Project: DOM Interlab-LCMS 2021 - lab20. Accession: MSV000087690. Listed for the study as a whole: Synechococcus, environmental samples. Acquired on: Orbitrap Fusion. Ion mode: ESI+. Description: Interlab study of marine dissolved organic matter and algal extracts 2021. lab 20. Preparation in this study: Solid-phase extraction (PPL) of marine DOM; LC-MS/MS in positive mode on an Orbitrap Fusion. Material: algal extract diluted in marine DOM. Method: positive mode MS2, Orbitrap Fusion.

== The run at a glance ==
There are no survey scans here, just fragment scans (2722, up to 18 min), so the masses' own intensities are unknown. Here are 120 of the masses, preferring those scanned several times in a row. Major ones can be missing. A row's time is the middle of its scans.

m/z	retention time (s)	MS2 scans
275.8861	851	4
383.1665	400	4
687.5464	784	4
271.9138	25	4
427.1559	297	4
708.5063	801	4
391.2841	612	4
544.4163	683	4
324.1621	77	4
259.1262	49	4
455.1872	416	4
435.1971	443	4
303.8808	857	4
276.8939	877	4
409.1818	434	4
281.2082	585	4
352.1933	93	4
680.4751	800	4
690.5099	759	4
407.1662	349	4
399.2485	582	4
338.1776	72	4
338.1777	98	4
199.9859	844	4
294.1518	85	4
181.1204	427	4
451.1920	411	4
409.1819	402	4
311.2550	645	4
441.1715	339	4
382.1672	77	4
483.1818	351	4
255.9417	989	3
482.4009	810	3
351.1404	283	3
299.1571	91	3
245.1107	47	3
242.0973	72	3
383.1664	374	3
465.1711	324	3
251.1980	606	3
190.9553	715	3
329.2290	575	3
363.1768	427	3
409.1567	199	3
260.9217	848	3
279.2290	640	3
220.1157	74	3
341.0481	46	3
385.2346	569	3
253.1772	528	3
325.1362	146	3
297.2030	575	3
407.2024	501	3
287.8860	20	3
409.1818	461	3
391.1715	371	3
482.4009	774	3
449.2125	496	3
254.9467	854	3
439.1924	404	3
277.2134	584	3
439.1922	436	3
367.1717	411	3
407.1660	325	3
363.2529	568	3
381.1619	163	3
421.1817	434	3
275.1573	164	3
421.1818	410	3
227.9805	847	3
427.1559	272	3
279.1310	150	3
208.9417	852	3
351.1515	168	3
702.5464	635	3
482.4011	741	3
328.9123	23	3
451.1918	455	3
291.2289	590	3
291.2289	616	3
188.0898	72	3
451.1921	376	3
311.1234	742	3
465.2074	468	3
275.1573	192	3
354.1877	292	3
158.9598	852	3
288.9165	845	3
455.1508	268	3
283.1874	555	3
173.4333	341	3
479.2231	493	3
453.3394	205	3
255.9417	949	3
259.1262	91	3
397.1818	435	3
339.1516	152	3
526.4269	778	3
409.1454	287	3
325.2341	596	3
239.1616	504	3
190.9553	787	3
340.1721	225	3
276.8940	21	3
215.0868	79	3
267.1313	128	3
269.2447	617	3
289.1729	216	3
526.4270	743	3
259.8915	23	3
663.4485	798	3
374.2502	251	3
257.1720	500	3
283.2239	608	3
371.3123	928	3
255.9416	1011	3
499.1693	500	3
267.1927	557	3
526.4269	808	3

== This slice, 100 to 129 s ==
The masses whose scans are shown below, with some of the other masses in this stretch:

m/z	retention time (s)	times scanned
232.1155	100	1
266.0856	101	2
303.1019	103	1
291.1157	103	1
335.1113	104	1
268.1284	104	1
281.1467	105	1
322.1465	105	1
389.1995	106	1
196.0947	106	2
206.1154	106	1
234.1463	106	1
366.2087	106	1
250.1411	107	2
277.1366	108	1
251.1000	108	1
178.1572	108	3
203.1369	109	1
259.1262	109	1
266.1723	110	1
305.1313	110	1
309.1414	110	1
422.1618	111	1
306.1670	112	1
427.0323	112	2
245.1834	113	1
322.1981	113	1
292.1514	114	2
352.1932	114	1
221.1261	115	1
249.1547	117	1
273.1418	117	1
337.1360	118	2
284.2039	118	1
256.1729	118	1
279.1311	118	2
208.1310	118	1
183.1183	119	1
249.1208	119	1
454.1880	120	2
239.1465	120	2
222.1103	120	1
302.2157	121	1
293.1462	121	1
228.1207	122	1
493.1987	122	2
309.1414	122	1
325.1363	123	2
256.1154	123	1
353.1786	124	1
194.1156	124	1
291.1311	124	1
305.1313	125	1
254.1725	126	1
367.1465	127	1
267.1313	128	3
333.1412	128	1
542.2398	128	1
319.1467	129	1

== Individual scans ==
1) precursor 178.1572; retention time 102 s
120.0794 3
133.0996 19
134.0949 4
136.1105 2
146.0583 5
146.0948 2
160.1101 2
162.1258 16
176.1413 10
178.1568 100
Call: Ion C12H20N+, likely [M+H]+ of C12H19N; structure open. Confidence 0.96.
Ranked candidates for C12H19N [M+H]+: 2,6-Diisopropylaniline, CC(C)c1cccc(C(C)C)c1N: 0.30; none of these: 0.70
Assigned peaks: 178.1568 C12H20N+ (precursor); 162.1258 C11H16N+ loss of CH4; 136.1105 C9H14N+ loss of C3H6; 134.0949 C9H12N+ loss of C3H8; 133.0996 C10H13+ loss of C2H7N; 120.0794 C8H10N+ loss of C4H10

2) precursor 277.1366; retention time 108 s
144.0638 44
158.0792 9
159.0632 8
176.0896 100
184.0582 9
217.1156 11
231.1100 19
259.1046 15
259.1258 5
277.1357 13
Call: Ion C11H21N2O6+, likely [M+H]+ of C11H20N2O6; structure open. Confidence 0.97. Likely class: Carboxylic acids and derivatives.
Ranked candidates for C11H20N2O6 [M+H]+: COC(=O)CCC(NC(=O)C(N)C(C)O)C(=O)OC (in silico): 0.13; none of these: 0.87
Assigned peaks: 277.1357 C11H21N2O6+ (precursor); 259.1258 C11H19N2O5+ loss of H2O; 217.1156 C9H17N2O4+ loss of C2H4O2; 184.0582 C8H10NO4+; 176.0896 C7H14NO4+ loss of C4H7NO2; 159.0632 C7H11O4+ loss of C4H10N2O2; 158.0792 C7H12NO3+ loss of C4H9NO3; 144.0638 C6H10NO3+ loss of C5H11NO3

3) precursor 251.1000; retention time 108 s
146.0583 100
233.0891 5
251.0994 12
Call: Ion C12H15N2O4+, likely [M+H]+ of C12H14N2O4; structure open. Confidence 0.78.
Ranked candidates for C12H14N2O4 [M+H]+: COC(=O)C(N)CC1(O)C(=O)Nc2ccccc21 (in silico): 0.10; none of these: 0.90
Assigned peaks: 251.0994 C12H15N2O4+ (precursor); 233.0891 C12H13N2O3+ loss of H2O; 146.0583 C9H8NO+ loss of C3H7NO3

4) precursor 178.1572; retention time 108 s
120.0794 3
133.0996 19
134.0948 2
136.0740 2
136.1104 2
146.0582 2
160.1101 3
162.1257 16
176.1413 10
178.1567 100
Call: Ion C12H20N+, likely [M+H]+ of C12H19N; structure open. Confidence 0.97. Likely class: Benzene and substituted derivatives.
Ranked candidates for C12H19N [M+H]+: 2,6-Diisopropylaniline, CC(C)c1cccc(C(C)C)c1N: 0.30; none of these: 0.70
Assigned peaks: 178.1567 C12H20N+ (precursor); 162.1257 C11H16N+ loss of CH4; 136.1104 C9H14N+ loss of C3H6; 134.0948 C9H12N+ loss of C3H8; 133.0996 C10H13+ loss of C2H7N; 120.0794 C8H10N+ loss of C4H10

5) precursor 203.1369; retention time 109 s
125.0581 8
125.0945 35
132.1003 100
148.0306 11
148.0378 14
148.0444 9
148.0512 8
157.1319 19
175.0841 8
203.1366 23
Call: Ion C9H19N2O3+, likely [M+H]+ of C9H18N2O3; structure open. Confidence 0.78. Likely class: Carboxylic acids and derivatives.
Assigned peaks: 203.1366 C9H19N2O3+ (precursor); 157.1319 C8H17N2O+ loss of CH2O2; 132.1003 C6H14NO2+ loss of C3H5NO; 125.0945 C8H13O+ loss of CH6N2O2; 125.0581 C7H9O2+

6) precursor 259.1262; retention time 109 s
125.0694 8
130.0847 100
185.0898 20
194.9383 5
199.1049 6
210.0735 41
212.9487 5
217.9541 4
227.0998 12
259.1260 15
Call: Ion C11H19N2O5+, likely [M+H]+ of C11H18N2O5; structure open. Confidence 0.91. Likely class: Carboxylic acids and derivatives.
Assigned peaks: 259.1260 C11H19N2O5+ (precursor); 227.0998 C10H15N2O4+ loss of CH4O; 210.0735 C10H12NO4+; 199.1049 C9H15N2O3+ loss of C2H4O2; 185.0898 C8H13N2O3+ loss of C3H6O2; 130.0847 C6H12NO2+ loss of C5H7NO3; 125.0694 C6H9N2O+ loss of C5H10O4

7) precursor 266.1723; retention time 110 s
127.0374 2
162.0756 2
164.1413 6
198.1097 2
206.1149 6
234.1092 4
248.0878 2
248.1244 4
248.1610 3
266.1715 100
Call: The ion is C15H24NO3+. Confidence 0.98.
Assigned peaks: 266.1715 C15H24NO3+ (precursor); 248.1610 C15H22NO2+ loss of H2O; 206.1149 C12H16NO2+ loss of C3H8O; 198.1097 C10H16NO3+ loss of C5H8; 164.1413 C11H18N+ loss of C4H6O3; 127.0374 C6H7O3+ loss of C9H17N

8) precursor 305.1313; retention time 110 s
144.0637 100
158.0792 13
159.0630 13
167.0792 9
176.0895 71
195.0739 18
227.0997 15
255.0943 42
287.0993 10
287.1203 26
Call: Ion C12H21N2O7+, likely [M+H]+ of C12H20N2O7; structure open. Confidence 1.00. Likely class: Carboxylic acids and derivatives.
Assigned peaks: 287.1203 C12H19N2O6+ loss of H2O; 255.0943 C11H15N2O5+; 227.0997 C10H15N2O4+ loss of C2H6O3; 195.0739 C9H11N2O3+; 176.0895 C7H14NO4+ loss of C5H7NO3; 167.0792 C8H11N2O2+ loss of C4H10O5; 159.0630 C7H11O4+ loss of C5H10N2O3; 158.0792 C7H12NO3+ loss of C5H9NO4; 144.0637 C6H10NO3+ loss of C6H11NO4

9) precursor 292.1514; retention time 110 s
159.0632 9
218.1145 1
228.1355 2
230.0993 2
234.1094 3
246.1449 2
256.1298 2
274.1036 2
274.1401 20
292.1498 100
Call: Ion C16H22NO4+, likely [M+H]+ of C16H21NO4; structure open. Confidence 0.83.
Ranked candidates for C16H21NO4 [M+H]+: O=C1CC2CC3C(=O)C4(O)N5CCCC13C4(C2)C(O)CC5: 0.30; O=C1C=C2C(O)(CCCN3CCC4=CCC(O)CC423)CO1: 0.06; CC(C=CC=C(C)C(O)C(C)C(=O)O)=Cc1coc(C)n1: 0.03; none of these: 0.61
Assigned peaks: 292.1498 C16H22NO4+ (precursor); 274.1401 C16H20NO3+ loss of H2O; 256.1298 C16H18NO2+ loss of 2 H2O; 234.1094 C13H16NO3+ loss of C3H6O; 228.1355 C15H18NO+ loss of CH2O2 + H2O; 218.1145 C13H16NO2+ loss of C3H6O2; 159.0632 C7H11O4+ loss of C9H11N

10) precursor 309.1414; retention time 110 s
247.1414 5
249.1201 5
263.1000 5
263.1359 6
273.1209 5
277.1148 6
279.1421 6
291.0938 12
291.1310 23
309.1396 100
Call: The ion is C15H21N2O5+. Confidence 0.99.
Assigned peaks: 309.1396 C15H21N2O5+ (precursor); 291.1310 C15H19N2O4+ loss of H2O; 277.1148 C14H17N2O4+ loss of CH4O; 273.1209 C15H17N2O3+ loss of 2 H2O; 263.1359 C14H19N2O3+ loss of CH2O2; 263.1000 C13H15N2O4+ loss of C2H6O; 249.1201 C13H17N2O3+ loss of C2H4O2; 247.1414 C14H19N2O2+ loss of CH2O3

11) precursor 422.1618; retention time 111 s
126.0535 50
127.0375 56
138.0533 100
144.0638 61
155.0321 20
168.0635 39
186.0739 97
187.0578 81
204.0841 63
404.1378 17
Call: The ion is C17H28NO11+. Confidence 1.00.
Assigned peaks: 204.0841 C8H14NO5+; 187.0578 C8H11O5+; 186.0739 C8H12NO4+; 168.0635 C8H10NO3+; 155.0321 C7H7O4+; 144.0638 C6H10NO3+; 138.0533 C7H8NO2+; 127.0375 C6H7O3+; 126.0535 C6H8NO2+

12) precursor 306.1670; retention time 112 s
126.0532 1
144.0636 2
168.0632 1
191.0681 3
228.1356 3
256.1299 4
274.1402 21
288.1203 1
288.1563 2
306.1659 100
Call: Ion C17H24NO4+, likely [M+H]+ of C17H23NO4; structure open. Confidence 0.83.
Ranked candidates for C17H23NO4 [M+H]+: COC1CC=C2CCN3CCCC4(O)COC(=O)C=C4C23C1: 0.41; COC1CC=C2CCN3CCCC4(CO)OC(=O)C=C4C23C1: 0.04; none of these: 0.55
Assigned peaks: 306.1659 C17H24NO4+ (precursor); 288.1563 C17H22NO3+ loss of H2O; 274.1402 C16H20NO3+ loss of CH4O; 256.1299 C16H18NO2+; 228.1356 C15H18NO+ loss of C2H6O3; 191.0681 C11H11O3+ loss of C6H13NO; 168.0632 C8H10NO3+ loss of C9H14O; 144.0636 C6H10NO3+ loss of C11H14O; 126.0532 C6H8NO2+ loss of C11H16O2

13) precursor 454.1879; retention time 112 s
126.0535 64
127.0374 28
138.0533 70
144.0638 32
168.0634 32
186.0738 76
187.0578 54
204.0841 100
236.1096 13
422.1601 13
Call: Ion C18H32NO12+, likely [M+H]+ of C18H31NO12; structure open. Confidence 0.95. Likely class: Organooxygen compounds.
Assigned peaks: 422.1601 C17H28NO11+ loss of CH4O; 236.1096 C9H18NO6+; 204.0841 C8H14NO5+; 187.0578 C8H11O5+; 186.0738 C8H12NO4+; 168.0634 C8H10NO3+; 144.0638 C6H10NO3+; 138.0533 C7H8NO2+; 127.0374 C6H7O3+; 126.0535 C6H8NO2+

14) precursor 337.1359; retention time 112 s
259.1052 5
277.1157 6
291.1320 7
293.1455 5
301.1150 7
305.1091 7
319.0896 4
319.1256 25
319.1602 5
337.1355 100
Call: Best ion formula, uncertain: C16H21N2O6+. Confidence 0.81.
Assigned peaks: 337.1355 C16H21N2O6+ (precursor); 319.1256 C16H19N2O5+ loss of H2O; 305.1091 C15H17N2O5+ loss of CH4O; 301.1150 C16H17N2O4+ loss of 2 H2O; 293.1455 C15H21N2O4+ loss of CO2; 277.1157 C14H17N2O4+ loss of C2H4O2; 259.1052 C14H15N2O3+ loss of C2H6O3

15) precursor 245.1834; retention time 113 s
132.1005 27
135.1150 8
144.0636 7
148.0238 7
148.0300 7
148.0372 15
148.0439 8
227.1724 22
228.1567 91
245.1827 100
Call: The ion is C12H25N2O3+. Confidence 0.97.
Assigned peaks: 245.1827 C12H25N2O3+ (precursor); 228.1567 C12H22NO3+ loss of NH3; 227.1724 C12H23N2O2+ loss of H2O; 144.0636 C6H10NO3+ loss of C6H15N; 135.1150 C10H15+; 132.1005 C6H14NO2+ loss of C6H11NO

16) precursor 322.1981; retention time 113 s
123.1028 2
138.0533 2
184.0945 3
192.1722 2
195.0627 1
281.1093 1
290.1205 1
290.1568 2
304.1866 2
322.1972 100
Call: The ion is C18H28NO4+. Confidence 0.91.
Assigned peaks: 322.1972 C18H28NO4+ (precursor); 304.1866 C18H26NO3+ loss of H2O; 195.0627 C10H11O4+ loss of C8H17N; 192.1722 C13H22N+ loss of C5H6O4; 184.0945 C9H14NO3+ loss of C9H14O; 138.0533 C7H8NO2+ loss of C11H20O2

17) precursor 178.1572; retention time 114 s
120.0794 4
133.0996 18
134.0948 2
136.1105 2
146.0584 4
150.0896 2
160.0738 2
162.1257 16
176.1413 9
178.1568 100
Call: Ion C12H20N+, likely [M+H]+ of C12H19N; structure open. Confidence 0.96. Likely class: Benzene and substituted derivatives.
Ranked candidates for C12H19N [M+H]+: 2,6-Diisopropylaniline, CC(C)c1cccc(C(C)C)c1N: 0.30; none of these: 0.70
Assigned peaks: 178.1568 C12H20N+ (precursor); 162.1257 C11H16N+ loss of CH4; 136.1105 C9H14N+ loss of C3H6; 134.0948 C9H12N+ loss of C3H8; 133.0996 C10H13+ loss of C2H7N; 120.0794 C8H10N+ loss of C4H10

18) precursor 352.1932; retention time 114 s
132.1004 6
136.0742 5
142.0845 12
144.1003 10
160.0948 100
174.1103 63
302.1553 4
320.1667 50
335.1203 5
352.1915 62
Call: Best ion formula, uncertain: C15H30NO8+. Confidence 0.77.
Assigned peaks: 352.1915 C15H30NO8+ (precursor); 320.1667 C14H26NO7+ loss of CH4O; 174.1103 C8H16NO3+ loss of C7H14O5; 160.0948 C7H14NO3+ loss of C8H16O5; 144.1003 C7H14NO2+; 142.0845 C7H12NO2+; 136.0742 C8H10NO+; 132.1004 C6H14NO2+

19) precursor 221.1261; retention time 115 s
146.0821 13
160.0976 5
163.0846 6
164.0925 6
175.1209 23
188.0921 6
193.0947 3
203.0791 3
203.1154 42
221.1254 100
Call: Ion C12H17N2O2+, likely [M+H]+ of C12H16N2O2; structure open. Confidence 0.76.
Assigned peaks: 221.1254 C12H17N2O2+ (precursor); 203.1154 C12H15N2O+ loss of H2O; 193.0947 C10H13N2O2+ loss of C2H4; 188.0921 C11H12N2O+•; 175.1209 C11H15N2+ loss of CH2O2; 164.0925 C9H12N2O+•; 163.0846 C9H11N2O+ loss of C3H6O; 160.0976 C10H12N2+•; 146.0821 C9H10N2+•

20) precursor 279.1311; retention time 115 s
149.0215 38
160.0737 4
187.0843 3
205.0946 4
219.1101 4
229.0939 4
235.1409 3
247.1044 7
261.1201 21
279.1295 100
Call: The ion is C14H19N2O4+. Confidence 0.97.
Assigned peaks: 279.1295 C14H19N2O4+ (precursor); 261.1201 C14H17N2O3+ loss of H2O; 247.1044 C13H15N2O3+ loss of CH4O; 235.1409 C13H19N2O2+ loss of CO2; 229.0939 C13H13N2O2+; 219.1101 C12H15N2O2+ loss of C2H4O2; 205.0946 C11H13N2O2+ loss of C3H6O2; 187.0843 C11H11N2O+ loss of C3H8O3; 160.0737 C10H10NO+ loss of C4H9NO3; 149.0215 C8H5O3+ loss of C6H14N2O

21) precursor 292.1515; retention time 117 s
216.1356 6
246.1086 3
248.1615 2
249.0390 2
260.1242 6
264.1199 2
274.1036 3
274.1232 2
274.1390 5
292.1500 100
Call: The ion is C16H22NO4+. Confidence 1.00.
Assigned peaks: 292.1500 C16H22NO4+ (precursor); 264.1199 C14H18NO4+ loss of C2H4; 260.1242 C15H18NO3+ loss of CH4O; 248.1615 C15H22NO2+ loss of CO2; 246.1086 C14H16NO3+ loss of C2H6O; 216.1356 C14H18NO+ loss of C2H4O3

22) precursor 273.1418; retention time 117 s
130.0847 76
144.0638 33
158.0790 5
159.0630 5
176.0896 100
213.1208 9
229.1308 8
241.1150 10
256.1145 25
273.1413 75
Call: Ion C12H21N2O5+, likely [M+H]+ of C12H20N2O5; structure open. Confidence 0.99. Likely class: Carboxylic acids and derivatives.
Assigned peaks: 273.1413 C12H21N2O5+ (precursor); 256.1145 C12H18NO5+ loss of NH3; 241.1150 C11H17N2O4+ loss of CH4O; 213.1208 C10H17N2O3+ loss of C2H4O2; 176.0896 C7H14NO4+ loss of C5H7NO; 159.0630 C7H11O4+ loss of C5H10N2O; 158.0790 C7H12NO3+ loss of C5H9NO2; 144.0638 C6H10NO3+ loss of C6H11NO2; 130.0847 C6H12NO2+ loss of C6H9NO3

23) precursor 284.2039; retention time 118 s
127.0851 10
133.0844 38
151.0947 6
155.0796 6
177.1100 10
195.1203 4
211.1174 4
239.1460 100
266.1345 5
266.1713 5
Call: Ion C12H30NO6+, likely [M+NH4]+ of C12H26O6; structure open. This scan alone may not settle the call. Confidence 0.86.
Ranked candidates for C12H26O6 [M+NH4]+: 3,6,9,12,15-Pentaoxaheptadecan-1-ol, CCOCCOCCOCCOCCOCCO: 0.49; none of these: 0.51
Assigned peaks: 239.1460 C10H23O6+ loss of C2H7N; 195.1203 C8H19O5+ loss of C4H11NO; 151.0947 C6H15O4+ loss of C6H15NO2; 133.0844 C6H13O3+

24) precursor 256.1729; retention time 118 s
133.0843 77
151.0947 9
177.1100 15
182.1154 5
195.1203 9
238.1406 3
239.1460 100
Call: Tentatively pentaethylene glycol, OCCOCCOCCOCCOCCO (C10H22O6, [M+NH4]+). Confidence 0.69.
Ranked candidates for C10H22O6 [M+NH4]+: pentaethylene glycol, OCCOCCOCCOCCOCCO: 0.69; none of these: 0.31
Assigned peaks: 239.1460 C10H23O6+ loss of NH3; 195.1203 C8H19O5+ loss of C2H7NO; 177.1100 C8H17O4+; 151.0947 C6H15O4+ loss of C4H11NO2; 133.0843 C6H13O3+

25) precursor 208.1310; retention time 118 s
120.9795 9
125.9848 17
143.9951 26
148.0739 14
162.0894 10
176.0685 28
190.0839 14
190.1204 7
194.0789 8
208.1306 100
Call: Best ion formula, uncertain: C12H18NO2+. The call may need more than this one scan.

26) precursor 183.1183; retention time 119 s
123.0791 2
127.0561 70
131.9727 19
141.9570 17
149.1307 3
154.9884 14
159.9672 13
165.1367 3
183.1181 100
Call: Best ion formula, uncertain: C11H19S+. Confidence 0.85.
Assigned peaks: 183.1181 C11H19S+ (precursor); 149.1307 C11H17+ loss of H2S; 127.0561 C7H11S+ loss of C4H8

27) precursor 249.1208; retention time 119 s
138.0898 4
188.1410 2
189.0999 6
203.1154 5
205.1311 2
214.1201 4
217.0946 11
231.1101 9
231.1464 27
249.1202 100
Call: The ion is C13H17N2O3+. Confidence 0.92.
Assigned peaks: 249.1202 C13H17N2O3+ (precursor); 231.1101 C13H15N2O2+ loss of H2O; 217.0946 C12H13N2O2+ loss of CH4O; 205.1311 C12H17N2O+ loss of CO2; 203.1154 C12H15N2O+ loss of CH2O2; 189.0999 C11H13N2O+ loss of C2H4O2; 138.0898 C8H12NO+ loss of C5H5NO2

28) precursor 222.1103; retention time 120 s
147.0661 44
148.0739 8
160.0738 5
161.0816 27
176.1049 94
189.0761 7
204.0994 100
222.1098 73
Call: Ion C12H16NO3+, likely [M+H]+ of C12H15NO3; structure open. Confidence 0.92.
Assigned peaks: 222.1098 C12H16NO3+ (precursor); 204.0994 C12H14NO2+ loss of H2O; 176.1049 C11H14NO+ loss of CH2O2; 161.0816 C10H11NO+•; 160.0738 C10H10NO+ loss of C2H6O2; 148.0739 C9H10NO+ loss of C3H6O2; 147.0661 C9H9NO+•

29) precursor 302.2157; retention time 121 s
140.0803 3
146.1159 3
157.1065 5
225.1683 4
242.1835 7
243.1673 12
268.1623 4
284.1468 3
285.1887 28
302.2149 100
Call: Ion C13H28N5O3+, likely [M+H]+ of C13H27N5O3; structure open. Confidence 0.99. Likely class: Carboxylic acids and derivatives.
Assigned peaks: 302.2149 C13H28N5O3+ (precursor); 285.1887 C13H25N4O3+ loss of NH3; 243.1673 C12H23N2O3+ loss of CH5N3; 242.1835 C12H24N3O2+ loss of CH4N2O; 225.1683 C11H21N4O+ loss of C2H7NO2; 157.1065 C6H13N4O+ loss of C7H15NO2; 146.1159 C7H16NO2+ loss of C6H12N4O; 140.0803 C6H10N3O+ loss of C7H18N2O2

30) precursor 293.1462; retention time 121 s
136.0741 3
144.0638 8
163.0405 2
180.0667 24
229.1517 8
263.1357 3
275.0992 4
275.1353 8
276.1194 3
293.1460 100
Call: Best ion formula, uncertain: C15H21N2O4+. Confidence 0.84.
Assigned peaks: 293.1460 C15H21N2O4+ (precursor); 276.1194 C15H18NO4+ loss of NH3; 275.1353 C15H19N2O3+ loss of H2O; 263.1357 C14H19N2O3+ loss of CH2O; 180.0667 C12H8N2+•; 144.0638 C6H10NO3+ loss of C9H11NO; 136.0741 C8H10NO+ loss of C7H11NO3

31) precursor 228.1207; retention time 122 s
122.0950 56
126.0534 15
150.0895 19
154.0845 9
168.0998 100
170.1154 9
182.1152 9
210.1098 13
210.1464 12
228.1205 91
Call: The ion is C11H18NO4+. Confidence 1.00.
Assigned peaks: 228.1205 C11H18NO4+ (precursor); 210.1098 C11H16NO3+ loss of H2O; 182.1152 C10H16NO2+ loss of CH2O2; 170.1154 C9H16NO2+ loss of C2H2O2; 168.0998 C9H14NO2+ loss of C2H4O2; 154.0845 C8H12NO2+ loss of C3H6O2; 150.0895 C9H12NO+ loss of C2H6O3; 126.0534 C6H8NO2+ loss of C5H10O2; 122.0950 C8H12N+ loss of C3H6O4

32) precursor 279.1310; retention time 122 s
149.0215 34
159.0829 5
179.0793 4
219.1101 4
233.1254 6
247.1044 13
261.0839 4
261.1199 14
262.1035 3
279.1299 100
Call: The ion is C14H19N2O4+. Confidence 0.97.
Assigned peaks: 279.1299 C14H19N2O4+ (precursor); 262.1035 C14H16NO4+ loss of NH3; 261.1199 C14H17N2O3+ loss of H2O; 247.1044 C13H15N2O3+ loss of CH4O; 233.1254 C13H17N2O2+ loss of CH2O2; 219.1101 C12H15N2O2+ loss of C2H4O2; 179.0793 C9H11N2O2+ loss of C5H8O2; 149.0215 C8H5O3+ loss of C6H14N2O

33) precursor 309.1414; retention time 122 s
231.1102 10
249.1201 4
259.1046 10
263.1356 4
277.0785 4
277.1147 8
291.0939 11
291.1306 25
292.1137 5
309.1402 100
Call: Ion C15H21N2O5+, likely [M+H]+ of C15H20N2O5; structure open. Confidence 0.83.
Assigned peaks: 309.1402 C15H21N2O5+ (precursor); 292.1137 C15H18NO5+ loss of NH3; 291.1306 C15H19N2O4+ loss of H2O; 277.1147 C14H17N2O4+ loss of CH4O; 263.1356 C14H19N2O3+ loss of CH2O2; 259.1046 C14H15N2O3+; 249.1201 C13H17N2O3+ loss of C2H4O2; 231.1102 C13H15N2O2+ loss of C2H6O3

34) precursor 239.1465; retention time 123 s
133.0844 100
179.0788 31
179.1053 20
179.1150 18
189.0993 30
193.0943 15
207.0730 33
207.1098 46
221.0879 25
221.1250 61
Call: Elutes with scan 24, and together they fit one molecule, C10H22O6, as [M+NH4]+ there and [M+H]+ here. Going by this scan only: Small ions: 133.0844 C6H13O3+. Commonly read as 133.0844 (polyethylene glycol unit), though other structures fit.

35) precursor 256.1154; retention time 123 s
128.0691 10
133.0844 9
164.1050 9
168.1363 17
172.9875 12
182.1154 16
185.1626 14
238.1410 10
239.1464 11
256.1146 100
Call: Best ion formula, uncertain: C12H18NO5+. Confidence 0.84.
Assigned peaks: 256.1146 C12H18NO5+ (precursor); 182.1154 C10H16NO2+ loss of C2H2O3; 168.1363 C10H18NO+ loss of C2O4; 164.1050 C10H14NO+ loss of C2H4O4; 133.0844 C6H13O3+ loss of C6H5NO2; 128.0691 C6H10NO2+ loss of C6H8O3

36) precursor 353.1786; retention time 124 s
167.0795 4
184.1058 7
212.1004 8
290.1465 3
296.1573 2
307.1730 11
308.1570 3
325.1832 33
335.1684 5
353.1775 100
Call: The ion is C16H25N4O5+. Confidence 1.00.
Assigned peaks: 353.1775 C16H25N4O5+ (precursor); 335.1684 C16H23N4O4+ loss of H2O; 325.1832 C15H25N4O4+ loss of CO; 308.1570 C15H22N3O4+ loss of CH3NO; 307.1730 C15H23N4O3+ loss of CH2O2; 296.1573 C14H22N3O4+ loss of C2H3NO; 290.1465 C15H20N3O3+ loss of CH5NO2; 212.1004 C9H14N3O3+ loss of C7H11NO2; 184.1058 C8H14N3O2+ loss of C8H11NO3; 167.0795 C8H11N2O2+ loss of C8H14N2O3

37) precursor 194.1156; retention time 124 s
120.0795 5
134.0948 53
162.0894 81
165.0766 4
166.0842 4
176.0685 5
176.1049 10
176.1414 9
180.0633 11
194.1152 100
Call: The ion is C11H16NO2+. Confidence 1.00.
Assigned peaks: 194.1152 C11H16NO2+ (precursor); 176.1049 C11H14NO+ loss of H2O; 166.0842 C9H12NO2+ loss of C2H4; 162.0894 C10H12NO+ loss of CH4O; 134.0948 C9H12N+ loss of C2H4O2; 120.0795 C8H10N+ loss of C3H6O2

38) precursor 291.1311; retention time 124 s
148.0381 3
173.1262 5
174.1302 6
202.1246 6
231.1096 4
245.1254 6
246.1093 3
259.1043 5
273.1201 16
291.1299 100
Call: The ion is C15H19N2O4+. Confidence 0.97.
Assigned peaks: 291.1299 C15H19N2O4+ (precursor); 273.1201 C15H17N2O3+ loss of H2O; 259.1043 C14H15N2O3+ loss of CH4O; 246.1093 C14H16NO3+ loss of CH3NO; 245.1254 C14H17N2O2+ loss of CH2O2; 231.1096 C13H15N2O2+ loss of C2H4O2; 148.0381 C8H6NO2+ loss of C7H13NO2

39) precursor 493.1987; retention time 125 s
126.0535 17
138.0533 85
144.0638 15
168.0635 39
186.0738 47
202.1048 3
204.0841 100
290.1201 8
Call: Ion C20H33N2O12+, likely [M+H]+ of C20H32N2O12; structure open. Confidence 0.93. Likely class: Organooxygen compounds.
Assigned peaks: 290.1201 C12H20NO7+; 204.0841 C8H14NO5+; 186.0738 C8H12NO4+; 168.0635 C8H10NO3+; 144.0638 C6H10NO3+; 138.0533 C7H8NO2+; 126.0535 C6H8NO2+

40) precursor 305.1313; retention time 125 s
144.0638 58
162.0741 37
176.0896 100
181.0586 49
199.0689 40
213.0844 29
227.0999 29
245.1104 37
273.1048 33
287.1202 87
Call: Ion C12H21N2O7+, likely [M+H]+ of C12H20N2O7; structure open. Confidence 0.96. Likely class: Carboxylic acids and derivatives.
Assigned peaks: 287.1202 C12H19N2O6+ loss of H2O; 273.1048 C11H17N2O6+ loss of CH4O; 245.1104 C10H17N2O5+ loss of C2H4O2; 227.0999 C10H15N2O4+ loss of C2H6O3; 213.0844 C9H13N2O4+ loss of C3H8O3; 199.0689 C8H11N2O4+ loss of C4H10O3; 176.0896 C7H14NO4+ loss of C5H7NO3; 162.0741 C6H12NO4+ loss of C6H9NO3; 144.0638 C6H10NO3+ loss of C6H11NO4

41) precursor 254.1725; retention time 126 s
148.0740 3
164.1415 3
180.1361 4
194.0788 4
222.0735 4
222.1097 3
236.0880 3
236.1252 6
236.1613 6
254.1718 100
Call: Best ion formula, uncertain: C14H24NO3+.

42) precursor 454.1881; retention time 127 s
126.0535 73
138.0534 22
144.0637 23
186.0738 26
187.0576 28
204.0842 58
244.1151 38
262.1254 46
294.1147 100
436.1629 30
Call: Best ion formula, uncertain: C18H32NO12+. Confidence 0.80. Likely class: Organooxygen compounds.
Assigned peaks: 294.1147 C11H20NO8+ loss of C7H12O4; 262.1254 C11H20NO6+ loss of C7H12O6; 244.1151 C11H18NO5+; 204.0842 C8H14NO5+; 187.0576 C8H11O5+; 186.0738 C8H12NO4+; 144.0637 C6H10NO3+; 138.0534 C7H8NO2+; 126.0535 C6H8NO2+

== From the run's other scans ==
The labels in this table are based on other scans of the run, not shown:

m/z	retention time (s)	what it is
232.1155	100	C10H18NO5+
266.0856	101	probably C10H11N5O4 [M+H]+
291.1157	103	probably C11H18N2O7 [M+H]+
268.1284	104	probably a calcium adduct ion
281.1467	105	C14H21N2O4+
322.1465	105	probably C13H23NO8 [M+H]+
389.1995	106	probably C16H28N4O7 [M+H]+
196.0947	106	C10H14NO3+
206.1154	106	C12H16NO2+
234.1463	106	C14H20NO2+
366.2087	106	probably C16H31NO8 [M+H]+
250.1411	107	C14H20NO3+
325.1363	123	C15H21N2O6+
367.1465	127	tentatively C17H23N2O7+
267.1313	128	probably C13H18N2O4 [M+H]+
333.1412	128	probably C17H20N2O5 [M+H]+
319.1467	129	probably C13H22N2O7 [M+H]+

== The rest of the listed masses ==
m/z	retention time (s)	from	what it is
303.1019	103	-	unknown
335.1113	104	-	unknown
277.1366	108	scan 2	probably C11H20N2O6 [M+H]+
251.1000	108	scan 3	probably C12H14N2O4 [M+H]+
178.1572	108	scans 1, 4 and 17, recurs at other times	probably C12H19N [M+H]+ (perhaps background, or a peak's tail)
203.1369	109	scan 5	probably C9H18N2O3 [M+H]+
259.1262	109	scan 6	probably C11H18N2O5 [M+H]+
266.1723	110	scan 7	C15H24NO3+
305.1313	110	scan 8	probably C12H20N2O7 [M+H]+
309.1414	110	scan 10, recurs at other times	C15H21N2O5+ (perhaps background, or a peak's tail)
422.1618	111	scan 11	C17H28NO11+
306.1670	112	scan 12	probably C17H23NO4 [M+H]+
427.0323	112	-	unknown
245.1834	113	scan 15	C12H25N2O3+
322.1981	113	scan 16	C18H28NO4+
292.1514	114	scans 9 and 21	probably C16H21NO4 [M+H]+
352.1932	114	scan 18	tentatively C15H30NO8+
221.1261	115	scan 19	probably C12H16N2O2 [M+H]+
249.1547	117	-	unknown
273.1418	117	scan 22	probably C12H20N2O5 [M+H]+
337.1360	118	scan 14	tentatively C16H21N2O6+
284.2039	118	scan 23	probably C12H26O6 [M+NH4]+, in a PEG-type series, so probably a contaminant
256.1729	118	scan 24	tentatively pentaethylene glycol, C10H22O6 [M+NH4]+, usually a lab contaminant
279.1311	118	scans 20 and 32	C14H19N2O4+
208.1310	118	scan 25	tentatively C12H18NO2+
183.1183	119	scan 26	tentatively C11H19S+
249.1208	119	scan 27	C13H17N2O3+
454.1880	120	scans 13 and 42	probably C18H31NO12 [M+H]+
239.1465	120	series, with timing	probably [M+H]+ of the molecule that gives 256.1729 (tentatively pentaethylene glycol), usually a lab contaminant
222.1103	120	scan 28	probably C12H15NO3 [M+H]+
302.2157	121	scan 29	probably C13H27N5O3 [M+H]+
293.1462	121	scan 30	tentatively C15H21N2O4+
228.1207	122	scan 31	C11H18NO4+
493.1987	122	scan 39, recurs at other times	probably C20H32N2O12 [M+H]+ (perhaps background, or a peak's tail)
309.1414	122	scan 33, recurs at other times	probably C15H20N2O5 [M+H]+ (perhaps background, or a peak's tail)
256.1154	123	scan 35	tentatively C12H18NO5+
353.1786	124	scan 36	C16H25N4O5+
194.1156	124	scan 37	C11H16NO2+
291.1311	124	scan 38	C15H19N2O4+
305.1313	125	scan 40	probably C12H20N2O7 [M+H]+
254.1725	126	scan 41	tentatively C14H24NO3+
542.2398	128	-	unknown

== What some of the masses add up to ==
- At 118 s, 2 masses probably come from one molecule, tentatively pentaethylene glycol (C10H22O6), usually a lab contaminant: 256.1729 [M+NH4]+ and 239.1465 [M+H]+.